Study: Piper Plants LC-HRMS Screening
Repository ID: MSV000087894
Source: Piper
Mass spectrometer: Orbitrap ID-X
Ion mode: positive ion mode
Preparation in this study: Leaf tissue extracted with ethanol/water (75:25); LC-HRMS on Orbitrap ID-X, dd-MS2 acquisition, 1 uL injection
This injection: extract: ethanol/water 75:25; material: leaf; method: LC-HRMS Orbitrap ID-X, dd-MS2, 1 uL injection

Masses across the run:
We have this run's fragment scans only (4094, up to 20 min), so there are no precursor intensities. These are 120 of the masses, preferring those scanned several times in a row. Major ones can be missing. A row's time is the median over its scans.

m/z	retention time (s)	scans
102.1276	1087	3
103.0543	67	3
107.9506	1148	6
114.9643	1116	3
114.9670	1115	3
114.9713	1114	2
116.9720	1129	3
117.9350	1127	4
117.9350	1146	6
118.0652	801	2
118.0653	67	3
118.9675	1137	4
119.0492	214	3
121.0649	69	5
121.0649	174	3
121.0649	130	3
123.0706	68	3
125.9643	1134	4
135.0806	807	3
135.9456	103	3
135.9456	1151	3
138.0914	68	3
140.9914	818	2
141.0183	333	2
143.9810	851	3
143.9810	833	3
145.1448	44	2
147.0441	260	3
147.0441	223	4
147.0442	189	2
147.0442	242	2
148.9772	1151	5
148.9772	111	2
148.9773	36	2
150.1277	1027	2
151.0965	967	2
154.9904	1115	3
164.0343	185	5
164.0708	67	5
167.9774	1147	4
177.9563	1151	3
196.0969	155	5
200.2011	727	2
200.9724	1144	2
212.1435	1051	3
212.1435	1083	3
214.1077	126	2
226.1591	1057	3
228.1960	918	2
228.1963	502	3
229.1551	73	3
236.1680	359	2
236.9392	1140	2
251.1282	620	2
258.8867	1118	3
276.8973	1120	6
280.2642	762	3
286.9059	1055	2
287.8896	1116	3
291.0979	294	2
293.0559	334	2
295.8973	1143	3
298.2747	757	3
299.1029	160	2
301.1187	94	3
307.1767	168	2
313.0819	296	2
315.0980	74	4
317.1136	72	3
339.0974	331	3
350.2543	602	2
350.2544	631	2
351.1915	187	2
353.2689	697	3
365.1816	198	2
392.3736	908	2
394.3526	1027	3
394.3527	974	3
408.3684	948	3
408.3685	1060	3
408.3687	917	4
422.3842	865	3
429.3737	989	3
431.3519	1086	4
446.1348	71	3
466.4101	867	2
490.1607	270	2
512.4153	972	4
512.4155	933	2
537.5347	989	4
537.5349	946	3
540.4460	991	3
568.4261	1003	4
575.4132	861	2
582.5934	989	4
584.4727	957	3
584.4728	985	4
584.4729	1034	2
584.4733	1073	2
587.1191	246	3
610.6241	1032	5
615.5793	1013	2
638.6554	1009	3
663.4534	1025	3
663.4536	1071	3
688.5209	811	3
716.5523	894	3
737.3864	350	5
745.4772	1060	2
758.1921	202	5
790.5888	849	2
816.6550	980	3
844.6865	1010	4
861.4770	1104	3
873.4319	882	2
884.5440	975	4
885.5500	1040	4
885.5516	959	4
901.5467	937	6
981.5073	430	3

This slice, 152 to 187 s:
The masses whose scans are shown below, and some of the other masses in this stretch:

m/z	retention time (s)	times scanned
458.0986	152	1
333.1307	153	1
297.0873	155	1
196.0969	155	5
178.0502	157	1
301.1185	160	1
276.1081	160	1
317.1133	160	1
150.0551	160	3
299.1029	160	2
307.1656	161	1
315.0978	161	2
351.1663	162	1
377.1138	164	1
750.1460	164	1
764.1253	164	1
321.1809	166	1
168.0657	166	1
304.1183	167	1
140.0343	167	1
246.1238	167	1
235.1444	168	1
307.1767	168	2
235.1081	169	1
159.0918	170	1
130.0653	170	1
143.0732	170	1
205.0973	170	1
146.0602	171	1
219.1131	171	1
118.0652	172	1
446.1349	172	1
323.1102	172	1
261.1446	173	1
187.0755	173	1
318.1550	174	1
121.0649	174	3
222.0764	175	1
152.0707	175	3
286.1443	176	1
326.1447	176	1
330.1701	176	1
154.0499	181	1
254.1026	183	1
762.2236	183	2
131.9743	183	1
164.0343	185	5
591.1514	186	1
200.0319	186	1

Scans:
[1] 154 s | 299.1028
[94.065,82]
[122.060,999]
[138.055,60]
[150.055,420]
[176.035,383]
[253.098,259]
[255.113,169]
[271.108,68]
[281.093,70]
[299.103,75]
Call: C16H15N2O4+; most likely C16H14N2O4 as [M+H]+. No structure assigned.
Annotated peaks:
  m/z 299.103 precursor
  m/z 281.093 C16H13N2O3+ (H2O lost)
  m/z 271.108 C15H15N2O3+ (CO lost)
  m/z 255.113 C15H15N2O2+ (CO2 lost)
  m/z 253.098 C15H13N2O2+ (CH2O2 lost)
  m/z 176.035 C9H6NO3+
  m/z 150.055 C8H8NO2+
  m/z 138.055 C7H8NO2+
  m/z 122.060 C7H8NO+
  m/z 94.065 C6H8N+

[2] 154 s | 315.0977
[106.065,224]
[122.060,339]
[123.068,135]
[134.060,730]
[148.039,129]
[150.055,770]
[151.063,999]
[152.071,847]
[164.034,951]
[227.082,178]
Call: Tentative composition C16H15N2O5+. This ion alone may not settle the call.
Annotated peaks:
  m/z 227.082 C13H11N2O2+ (C3H4O3 lost)
  m/z 164.034 C8H6NO3+
  m/z 152.071 C8H10NO2+
  m/z 151.063 C8H9NO2+•
  m/z 150.055 C8H8NO2+
  m/z 148.039 C8H6NO2+
  m/z 134.060 C8H8NO+
  m/z 123.068 C7H9NO+•
  m/z 122.060 C7H8NO+
  m/z 106.065 C7H8N+

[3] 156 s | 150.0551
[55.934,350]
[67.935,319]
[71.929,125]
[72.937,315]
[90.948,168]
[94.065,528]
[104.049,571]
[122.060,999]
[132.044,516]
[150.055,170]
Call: C8H8NO2+; most likely C8H7NO2 as [M+H]+. No structure assigned.
Annotated peaks:
  m/z 150.055 precursor
  m/z 132.044 C8H6NO+ (H2O lost)
  m/z 122.060 C7H8NO+ (CO lost)
  m/z 104.049 C7H6N+ (CH2O2 lost)
  m/z 94.065 C6H8N+ (C2O2 lost)
Ranked candidates for C8H7NO2 [M+H]+:
  0.15 5,6-Dihydroxyindole, Oc1cc2cc[nH]c2cc1O
  0.04 3H-indole-2,3-diol, OC1=Nc2ccccc2C1O
  0.81 other

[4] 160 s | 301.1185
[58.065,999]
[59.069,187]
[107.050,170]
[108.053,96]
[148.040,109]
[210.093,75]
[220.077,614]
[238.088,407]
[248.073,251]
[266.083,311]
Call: Tentative composition C16H17N2O4+.

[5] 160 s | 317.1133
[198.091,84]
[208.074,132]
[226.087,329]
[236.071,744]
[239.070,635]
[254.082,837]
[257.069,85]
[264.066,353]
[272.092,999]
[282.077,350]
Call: Tentative composition C16H17N2O5+.
Annotated peaks:
  m/z 272.092 C15H14NO4+ (CH3NO lost)
  m/z 264.066 C16H10NO3+ (2 H2O + NH3 lost)
  m/z 254.082 C15H12NO3+ (CH5NO2 lost)
  m/z 239.070 C15H11O3+ (CH6N2O2 lost)
  m/z 236.071 C15H10NO2+
  m/z 226.087 C14H12NO2+ (C2H5NO3 lost)
  m/z 198.091 C13H12NO+

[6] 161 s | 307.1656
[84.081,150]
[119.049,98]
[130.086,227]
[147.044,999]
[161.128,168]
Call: C16H23N2O4+; most likely C16H22N2O4 as [M+H]+. No structure assigned.
Annotated peaks:
  m/z 161.128 C7H17N2O2+
  m/z 147.044 C9H7O2+
  m/z 130.086 C6H12NO2+
  m/z 119.049 C8H7O+
  m/z 84.081 C5H10N+

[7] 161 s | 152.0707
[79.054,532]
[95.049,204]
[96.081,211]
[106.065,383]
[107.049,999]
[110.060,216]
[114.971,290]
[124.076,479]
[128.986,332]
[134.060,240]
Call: Ion formula C8H10NO2+; adduct and structure open. May be an in-source fragment.
Annotated peaks:
  m/z 134.060 C8H8NO+ (H2O lost)
  m/z 124.076 C7H10NO+ (CO lost)
  m/z 110.060 C6H8NO+ (C2H2O lost)
  m/z 107.049 C7H7O+ (CH3NO lost)
  m/z 106.065 C7H8N+ (CH2O2 lost)
  m/z 96.081 C6H10N+ (C2O2 lost)
  m/z 95.049 C6H7O+ (C2H3NO lost)
  m/z 79.054 C6H7+ (C2H3NO2 lost)

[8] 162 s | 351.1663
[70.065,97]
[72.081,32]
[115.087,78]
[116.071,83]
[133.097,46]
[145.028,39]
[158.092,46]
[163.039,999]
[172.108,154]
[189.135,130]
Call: C16H23N4O5+; most likely C16H22N4O5 as [M+H]+. No structure assigned.
Annotated peaks:
  m/z 189.135 C7H17N4O2+
  m/z 172.108 C7H14N3O2+
  m/z 163.039 C9H7O3+
  m/z 158.092 C6H12N3O2+
  m/z 133.097 C5H13N2O2+
  m/z 116.071 C5H10NO2+
  m/z 115.087 C5H11N2O+
  m/z 70.065 C4H8N+

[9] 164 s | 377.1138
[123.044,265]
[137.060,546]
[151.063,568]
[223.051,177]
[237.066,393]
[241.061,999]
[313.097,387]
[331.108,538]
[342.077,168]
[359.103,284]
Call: Tentative composition C21H17N2O5+.
Annotated peaks:
  m/z 359.103 C21H15N2O4+ (H2O lost)
  m/z 331.108 C20H15N2O3+ (CH2O2 lost)
  m/z 313.097 C20H13N2O2+ (CH2O2 + H2O lost)
  m/z 241.061 C13H9N2O3+
  m/z 237.066 C14H9N2O2+
  m/z 223.051 C13H7N2O2+
  m/z 151.063 C8H9NO2+•
  m/z 137.060 C8H9O2+
  m/z 123.044 C7H7O2+

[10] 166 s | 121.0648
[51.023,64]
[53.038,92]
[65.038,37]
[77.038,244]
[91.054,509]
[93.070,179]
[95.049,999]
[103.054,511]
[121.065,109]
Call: Ion formula C8H9O+; adduct and structure open.
Annotated peaks:
  m/z 121.065 precursor
  m/z 103.054 C8H7+ (H2O lost)
  m/z 95.049 C6H7O+ (C2H2 lost)
  m/z 93.070 C7H9+ (CO lost)
  m/z 91.054 C7H7+ (CH2O lost)
  m/z 77.038 C6H5+ (C2H4O lost)
  m/z 53.038 C4H5+ (C4H4O lost)
  m/z 51.023 C4H3+ (C4H6O lost)

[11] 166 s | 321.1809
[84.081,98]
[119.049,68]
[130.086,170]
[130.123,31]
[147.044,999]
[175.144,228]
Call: C17H25N2O4+; most likely C17H24N2O4 as [M+H]+. No structure assigned.
Annotated peaks:
  m/z 175.144 C8H19N2O2+
  m/z 147.044 C9H7O2+
  m/z 130.086 C6H12NO2+
  m/z 119.049 C8H7O+
  m/z 84.081 C5H10N+

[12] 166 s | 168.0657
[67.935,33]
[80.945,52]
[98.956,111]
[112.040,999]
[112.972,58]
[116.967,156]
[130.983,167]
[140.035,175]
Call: Ion formula C8H10NO3+; adduct and structure open. This ion alone may not settle the call.
Annotated peaks:
  m/z 112.040 C5H6NO2+ (C3H4O lost)

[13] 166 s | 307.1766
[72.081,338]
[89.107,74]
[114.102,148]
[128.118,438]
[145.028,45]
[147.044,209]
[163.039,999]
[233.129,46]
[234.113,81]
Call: C15H23N4O3+; most likely C15H22N4O3 as [M+H]+. No structure assigned. Likely class: Cinnamic acids and derivatives.
Annotated peaks:
  m/z 234.113 C13H16NO3+ (C2H7N3 lost)
  m/z 233.129 C13H17N2O2+ (C2H6N2O lost)
  m/z 163.039 C9H7O3+
  m/z 147.044 C9H7O2+
  m/z 145.028 C9H5O2+
  m/z 128.118 C6H14N3+
  m/z 114.102 C5H12N3+
  m/z 89.107 C4H13N2+
  m/z 72.081 C4H10N+
Ranked candidates for C15H22N4O3 [M+H]+:
  0.15 CNC(=N)NCCCCNC(=O)C=Cc1ccc(O)c(O)c1 (in silico)
  0.85 other

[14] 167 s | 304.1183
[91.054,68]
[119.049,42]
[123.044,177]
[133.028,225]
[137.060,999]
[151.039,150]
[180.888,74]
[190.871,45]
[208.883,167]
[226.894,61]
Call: Ion formula C16H18NO5+; adduct and structure open.
Annotated peaks:
  m/z 151.039 C8H7O3+
  m/z 137.060 C8H9O2+
  m/z 133.028 C8H5O2+
  m/z 123.044 C7H7O2+
  m/z 119.049 C8H7O+
  m/z 91.054 C7H7+

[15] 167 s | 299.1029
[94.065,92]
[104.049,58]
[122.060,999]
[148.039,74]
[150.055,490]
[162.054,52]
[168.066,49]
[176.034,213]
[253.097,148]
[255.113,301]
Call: C16H15N2O4+; most likely C16H14N2O4 as [M+H]+. No structure assigned.
Annotated peaks:
  m/z 255.113 C15H15N2O2+ (CO2 lost)
  m/z 253.097 C15H13N2O2+ (CH2O2 lost)
  m/z 176.034 C9H6NO3+
  m/z 168.066 C8H10NO3+
  m/z 162.054 C9H8NO2+
  m/z 150.055 C8H8NO2+
  m/z 148.039 C8H6NO2+
  m/z 122.060 C7H8NO+
  m/z 104.049 C7H6N+
  m/z 94.065 C6H8N+

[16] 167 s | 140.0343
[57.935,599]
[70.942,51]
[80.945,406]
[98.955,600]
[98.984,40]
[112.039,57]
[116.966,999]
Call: Tentative composition C6H6NO3+. Much of the strong signal is not assigned to this ion.

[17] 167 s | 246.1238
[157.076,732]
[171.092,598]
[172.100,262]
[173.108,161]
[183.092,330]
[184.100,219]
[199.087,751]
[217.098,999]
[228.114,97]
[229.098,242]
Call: C13H16N3O2+; most likely C13H15N3O2 as [M+H]+. No structure assigned.
Annotated peaks:
  m/z 229.098 C13H13N2O2+ (NH3 lost)
  m/z 228.114 C13H14N3O+ (H2O lost)
  m/z 217.098 C12H13N2O2+ (CH3N lost)
  m/z 199.087 C12H11N2O+ (CH5NO lost)
  m/z 184.100 C12H12N2+•
  m/z 183.092 C12H11N2+ (CH5NO2 lost)
  m/z 173.108 C11H13N2+ (C2H3NO2 lost)
  m/z 172.100 C11H12N2+•
  m/z 171.092 C11H11N2+ (C2H5NO2 lost)
  m/z 157.076 C10H9N2+ (C3H7NO2 lost)
Ranked candidates for C13H15N3O2 [M+H]+:
  0.48 NCC(C(=O)O)c1ccc2nc(C3CC3)[nH]c2c1
  0.06 NCC(C(=O)O)c1ccc2nc3n(c2c1)CCC3
  0.46 other

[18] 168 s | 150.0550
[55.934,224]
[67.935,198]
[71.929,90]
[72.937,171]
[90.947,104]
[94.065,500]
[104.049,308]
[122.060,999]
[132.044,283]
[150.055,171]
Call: Ion formula C8H8NO2+; adduct and structure open.
Annotated peaks:
  m/z 150.055 precursor
  m/z 132.044 C8H6NO+ (H2O lost)
  m/z 122.060 C7H8NO+ (CO lost)
  m/z 104.049 C7H6N+ (CH2O2 lost)
  m/z 94.065 C6H8N+ (C2O2 lost)

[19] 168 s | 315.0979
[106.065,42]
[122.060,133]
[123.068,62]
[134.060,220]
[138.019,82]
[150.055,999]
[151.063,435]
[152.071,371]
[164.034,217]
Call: Tentative composition C16H15N2O5+. This ion alone may not settle the call.
Annotated peaks:
  m/z 164.034 C8H6NO3+
  m/z 152.071 C8H10NO2+
  m/z 151.063 C8H9NO2+•
  m/z 150.055 C8H8NO2+
  m/z 138.019 C6H4NO3+
  m/z 134.060 C8H8NO+
  m/z 122.060 C7H8NO+
  m/z 106.065 C7H8N+

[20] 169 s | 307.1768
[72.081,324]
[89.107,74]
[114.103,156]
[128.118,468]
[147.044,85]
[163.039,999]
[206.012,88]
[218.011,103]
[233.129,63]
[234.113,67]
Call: C15H23N4O3+; most likely C15H22N4O3 as [M+H]+. No structure assigned.
Annotated peaks:
  m/z 233.129 C13H17N2O2+ (C2H6N2O lost)
  m/z 163.039 C9H7O3+
  m/z 147.044 C9H7O2+
  m/z 128.118 C6H14N3+
  m/z 114.103 C5H12N3+
  m/z 89.107 C4H13N2+
  m/z 72.081 C4H10N+
Ranked candidates for C15H22N4O3 [M+H]+:
  0.15 CNC(=N)NCCCCNC(=O)C=Cc1ccc(O)c(O)c1 (in silico)
  0.85 other

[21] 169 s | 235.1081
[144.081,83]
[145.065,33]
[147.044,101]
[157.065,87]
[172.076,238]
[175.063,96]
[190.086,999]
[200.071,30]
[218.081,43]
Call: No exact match. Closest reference: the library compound, NC(=O)CN1CC(c2ccccc2)CC1=O ([M+H]+ 219.1128), shifted by +15.9949 (+O). Ion C12H15N2O3+, neutral C12H14N2O3. The formula is firmer than the structure.
Annotated peaks:
  m/z 218.081 C12H12NO3+ (NH3 lost)
  m/z 190.086 C11H12NO2+ (CH3NO lost)
  m/z 172.076 C11H10NO+ (CH5NO2 lost)
  m/z 157.065 C11H9O+ (CH6N2O2 lost)
  m/z 145.065 C10H9O+ (C2H6N2O2 lost)

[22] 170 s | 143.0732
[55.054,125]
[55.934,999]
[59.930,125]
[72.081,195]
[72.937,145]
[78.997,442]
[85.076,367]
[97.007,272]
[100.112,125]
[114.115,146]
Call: Not annotated.

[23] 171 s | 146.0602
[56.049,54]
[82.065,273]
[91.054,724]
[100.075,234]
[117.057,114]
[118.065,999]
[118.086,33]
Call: Ion formula C9H8NO+; adduct and structure open. May be an in-source fragment.
Annotated peaks:
  m/z 118.065 C8H8N+ (CO lost)
  m/z 117.057 C8H7N+•
  m/z 91.054 C7H7+ (C2HNO lost)

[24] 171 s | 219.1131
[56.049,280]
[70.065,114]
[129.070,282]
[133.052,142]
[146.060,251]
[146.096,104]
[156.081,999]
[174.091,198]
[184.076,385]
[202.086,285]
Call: C12H15N2O2+ fits the precursor's mass; [M+H]+ of C12H14N2O2. Structure not assigned.
Annotated peaks:
  m/z 202.086 C12H12NO2+ (NH3 lost)
  m/z 184.076 C12H10NO+ (H2O + NH3 lost)
  m/z 174.091 C11H12NO+ (CH3NO lost)
  m/z 156.081 C11H10N+ (CH5NO2 lost)
  m/z 146.096 C10H12N+ (C2H3NO2 lost)
  m/z 146.060 C9H8NO+ (C3H7NO lost)
  m/z 133.052 C8H7NO+•
  m/z 129.070 C10H9+ (C2H6N2O2 lost)
  m/z 70.065 C4H8N+
  m/z 56.049 C3H6N+

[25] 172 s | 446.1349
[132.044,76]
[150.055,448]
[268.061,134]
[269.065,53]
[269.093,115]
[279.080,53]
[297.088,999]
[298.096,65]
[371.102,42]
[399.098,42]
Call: Tentative formulas, best first: C24H20N3O6+ 0.70. Top candidate: [M+H]+ of C24H19N3O6. Under C24H20N3O6+: assigned ions: 399.098 C23H15N2O5+, 371.102 C22H15N2O4+, 298.096 C19H12N3O+, 297.088 C16H13N2O4+, 279.080 C21H11O+, 269.093 C15H13N2O3+, 268.061 C15H10NO4+, 150.055 C8H8NO2+, 132.044 C8H6NO+.

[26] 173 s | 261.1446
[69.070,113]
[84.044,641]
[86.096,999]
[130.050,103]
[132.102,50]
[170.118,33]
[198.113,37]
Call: C11H20N2O5, [M+H]+: gamma-Glutamylleucine or an isomer (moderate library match). O=C(O)C(N)CCC(=O)NC(CC(C)C)C(=O)O. Belongs to Carboxylic acids and derivatives.
Annotated peaks:
  m/z 198.113 C10H16NO3+ (CH5NO2 lost)
  m/z 170.118 C9H16NO2+ (C2H5NO3 lost)
  m/z 132.102 C6H14NO2+
  m/z 130.050 C5H8NO3+
  m/z 86.096 C5H12N+
  m/z 84.044 C4H6NO+
  m/z 69.070 C5H9+

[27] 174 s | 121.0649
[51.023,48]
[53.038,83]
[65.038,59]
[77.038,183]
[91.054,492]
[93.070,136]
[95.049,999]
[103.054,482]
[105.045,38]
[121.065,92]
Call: Ion formula C8H9O+; adduct and structure open.
Annotated peaks:
  m/z 121.065 precursor
  m/z 103.054 C8H7+ (H2O lost)
  m/z 95.049 C6H7O+ (C2H2 lost)
  m/z 93.070 C7H9+ (CO lost)
  m/z 91.054 C7H7+ (CH2O lost)
  m/z 77.038 C6H5+ (C2H4O lost)
  m/z 65.038 C5H5+ (C3H4O lost)
  m/z 53.038 C4H5+ (C4H4O lost)
  m/z 51.023 C4H3+ (C4H6O lost)

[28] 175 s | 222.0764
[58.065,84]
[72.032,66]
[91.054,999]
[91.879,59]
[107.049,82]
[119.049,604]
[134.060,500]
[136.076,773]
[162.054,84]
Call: Ion formula C11H12NO4+; adduct and structure open.
Annotated peaks:
  m/z 162.054 C9H8NO2+ (C2H4O2 lost)
  m/z 136.076 C8H10NO+ (C3H2O3 lost)
  m/z 134.060 C8H8NO+ (C3H4O3 lost)
  m/z 119.049 C8H7O+
  m/z 107.049 C7H7O+
  m/z 91.054 C7H7+
  m/z 58.065 C3H8N+

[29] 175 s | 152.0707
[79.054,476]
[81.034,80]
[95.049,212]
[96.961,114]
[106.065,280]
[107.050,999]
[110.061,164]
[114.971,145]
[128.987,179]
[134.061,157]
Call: Ion formula C8H10NO2+; adduct and structure open. Likely class: Phenols.
Annotated peaks:
  m/z 134.061 C8H8NO+ (H2O lost)
  m/z 110.061 C6H8NO+ (C2H2O lost)
  m/z 107.050 C7H7O+ (CH3NO lost)
  m/z 106.065 C7H8N+ (CH2O2 lost)
  m/z 95.049 C6H7O+ (C2H3NO lost)
  m/z 81.034 C5H5O+ (C3H5NO lost)
  m/z 79.054 C6H7+ (C2H3NO2 lost)

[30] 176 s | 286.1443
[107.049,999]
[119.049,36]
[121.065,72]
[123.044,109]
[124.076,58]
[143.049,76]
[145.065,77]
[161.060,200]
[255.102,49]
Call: Level 3: related to the [M+H]+ ion of Higenamine, Oc1ccc(CC2NCCc3cc(O)c(O)cc32)cc1, with +CH2 (+14.0157 Da). Formula C17H19NO3, [M+H]+. Probably one more CH2 (methylated form or homolog); the site is not known. The link is tentative.
Annotated peaks:
  m/z 255.102 C16H15O3+ (CH5N lost)
  m/z 161.060 C10H9O2+
  m/z 145.065 C10H9O+
  m/z 143.049 C10H7O+
  m/z 123.044 C7H7O2+
  m/z 121.065 C8H9O+
  m/z 107.049 C7H7O+

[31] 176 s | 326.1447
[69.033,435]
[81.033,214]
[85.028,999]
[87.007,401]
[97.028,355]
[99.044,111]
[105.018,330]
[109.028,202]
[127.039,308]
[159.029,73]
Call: Ion formula C12H24NO9+; adduct and structure open. Likely class: Organooxygen compounds.
Annotated peaks:
  m/z 159.029 C6H7O5+
  m/z 127.039 C6H7O3+
  m/z 109.028 C6H5O2+
  m/z 105.018 C3H5O4+
  m/z 99.044 C5H7O2+
  m/z 97.028 C5H5O2+
  m/z 87.007 C3H3O3+
  m/z 85.028 C4H5O2+
  m/z 81.033 C5H5O+
  m/z 69.033 C4H5O+

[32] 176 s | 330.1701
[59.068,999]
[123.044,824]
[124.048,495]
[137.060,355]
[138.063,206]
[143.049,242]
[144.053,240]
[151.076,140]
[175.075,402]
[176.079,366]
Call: C19H24NO4+; most likely C19H24NO4 as [M]+. No structure assigned. Much of the strong signal is not assigned to this ion.

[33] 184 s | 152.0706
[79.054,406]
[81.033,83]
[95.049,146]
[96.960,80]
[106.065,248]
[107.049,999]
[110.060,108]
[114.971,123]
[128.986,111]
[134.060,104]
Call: Ion formula C8H10NO2+; adduct and structure open. Likely class: Phenols.
Annotated peaks:
  m/z 134.060 C8H8NO+ (H2O lost)
  m/z 110.060 C6H8NO+ (C2H2O lost)
  m/z 107.049 C7H7O+ (CH3NO lost)
  m/z 106.065 C7H8N+ (CH2O2 lost)
  m/z 95.049 C6H7O+ (C2H3NO lost)
  m/z 81.033 C5H5O+ (C3H5NO lost)
  m/z 79.054 C6H7+ (C2H3NO2 lost)

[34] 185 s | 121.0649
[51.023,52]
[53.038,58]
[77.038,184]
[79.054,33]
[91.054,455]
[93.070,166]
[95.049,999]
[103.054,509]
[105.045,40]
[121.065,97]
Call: Ion formula C8H9O+; adduct and structure open.
Annotated peaks:
  m/z 121.065 precursor
  m/z 103.054 C8H7+ (H2O lost)
  m/z 95.049 C6H7O+ (C2H2 lost)
  m/z 93.070 C7H9+ (CO lost)
  m/z 91.054 C7H7+ (CH2O lost)
  m/z 77.038 C6H5+ (C2H4O lost)
  m/z 53.038 C4H5+ (C4H4O lost)
  m/z 51.023 C4H3+ (C4H6O lost)

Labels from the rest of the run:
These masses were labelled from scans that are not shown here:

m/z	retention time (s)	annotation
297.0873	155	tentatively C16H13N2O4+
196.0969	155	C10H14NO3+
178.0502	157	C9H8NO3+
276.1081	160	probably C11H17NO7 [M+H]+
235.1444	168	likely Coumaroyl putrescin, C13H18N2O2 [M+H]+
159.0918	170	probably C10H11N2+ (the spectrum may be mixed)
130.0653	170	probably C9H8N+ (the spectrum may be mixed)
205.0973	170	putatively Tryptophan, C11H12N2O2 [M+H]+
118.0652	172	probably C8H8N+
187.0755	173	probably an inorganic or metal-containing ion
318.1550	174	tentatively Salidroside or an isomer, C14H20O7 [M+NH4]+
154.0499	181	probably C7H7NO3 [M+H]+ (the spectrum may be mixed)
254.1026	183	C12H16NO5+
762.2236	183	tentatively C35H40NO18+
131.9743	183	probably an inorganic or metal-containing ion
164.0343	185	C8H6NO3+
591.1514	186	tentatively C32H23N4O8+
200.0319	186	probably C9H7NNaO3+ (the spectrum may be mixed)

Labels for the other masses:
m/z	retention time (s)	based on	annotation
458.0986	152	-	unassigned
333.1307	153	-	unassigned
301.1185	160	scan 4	tentatively C16H17N2O4+
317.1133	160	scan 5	tentatively C16H17N2O5+
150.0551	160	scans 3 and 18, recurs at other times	probably C8H7NO2 [M+H]+ (perhaps background, or a peak's tail)
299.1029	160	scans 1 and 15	probably C16H14N2O4 [M+H]+
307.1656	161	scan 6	probably C16H22N2O4 [M+H]+
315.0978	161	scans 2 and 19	tentatively C16H15N2O5+
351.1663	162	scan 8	probably C16H22N4O5 [M+H]+
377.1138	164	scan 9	tentatively C21H17N2O5+
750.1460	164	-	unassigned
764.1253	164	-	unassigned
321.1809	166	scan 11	probably C17H24N2O4 [M+H]+
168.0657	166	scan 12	probably C8H10NO3+
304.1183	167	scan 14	C16H18NO5+
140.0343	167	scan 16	tentatively C6H6NO3+ (the spectrum may be mixed)
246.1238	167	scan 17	probably C13H15N3O2 [M+H]+
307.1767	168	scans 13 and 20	probably C15H22N4O3 [M+H]+
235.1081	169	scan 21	probably C12H14N2O3 [M+H]+
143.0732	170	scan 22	unassigned
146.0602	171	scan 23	C9H8NO+
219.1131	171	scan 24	probably C12H14N2O2 [M+H]+
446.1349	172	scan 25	unassigned
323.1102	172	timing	probably [M+Na]+ of the molecule that gives 318.1550 (tentatively Salidroside or an isomer)
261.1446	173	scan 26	tentatively gamma-Glutamylleucine or an isomer, C11H20N2O5 [M+H]+
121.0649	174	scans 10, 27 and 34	C8H9O+
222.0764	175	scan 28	C11H12NO4+
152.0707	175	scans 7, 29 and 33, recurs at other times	C8H10NO2+ (perhaps background, or a peak's tail)
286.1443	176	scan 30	probably C17H19NO3 [M+H]+
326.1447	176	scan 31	C12H24NO9+
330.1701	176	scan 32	probably C19H24NO4 [M]+ (the spectrum may be mixed)

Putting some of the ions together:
- At 174 s, 2 masses probably come from one molecule, tentatively Salidroside or an isomer (C14H20O7): 318.1550 [M+NH4]+ and 323.1102 [M+Na]+.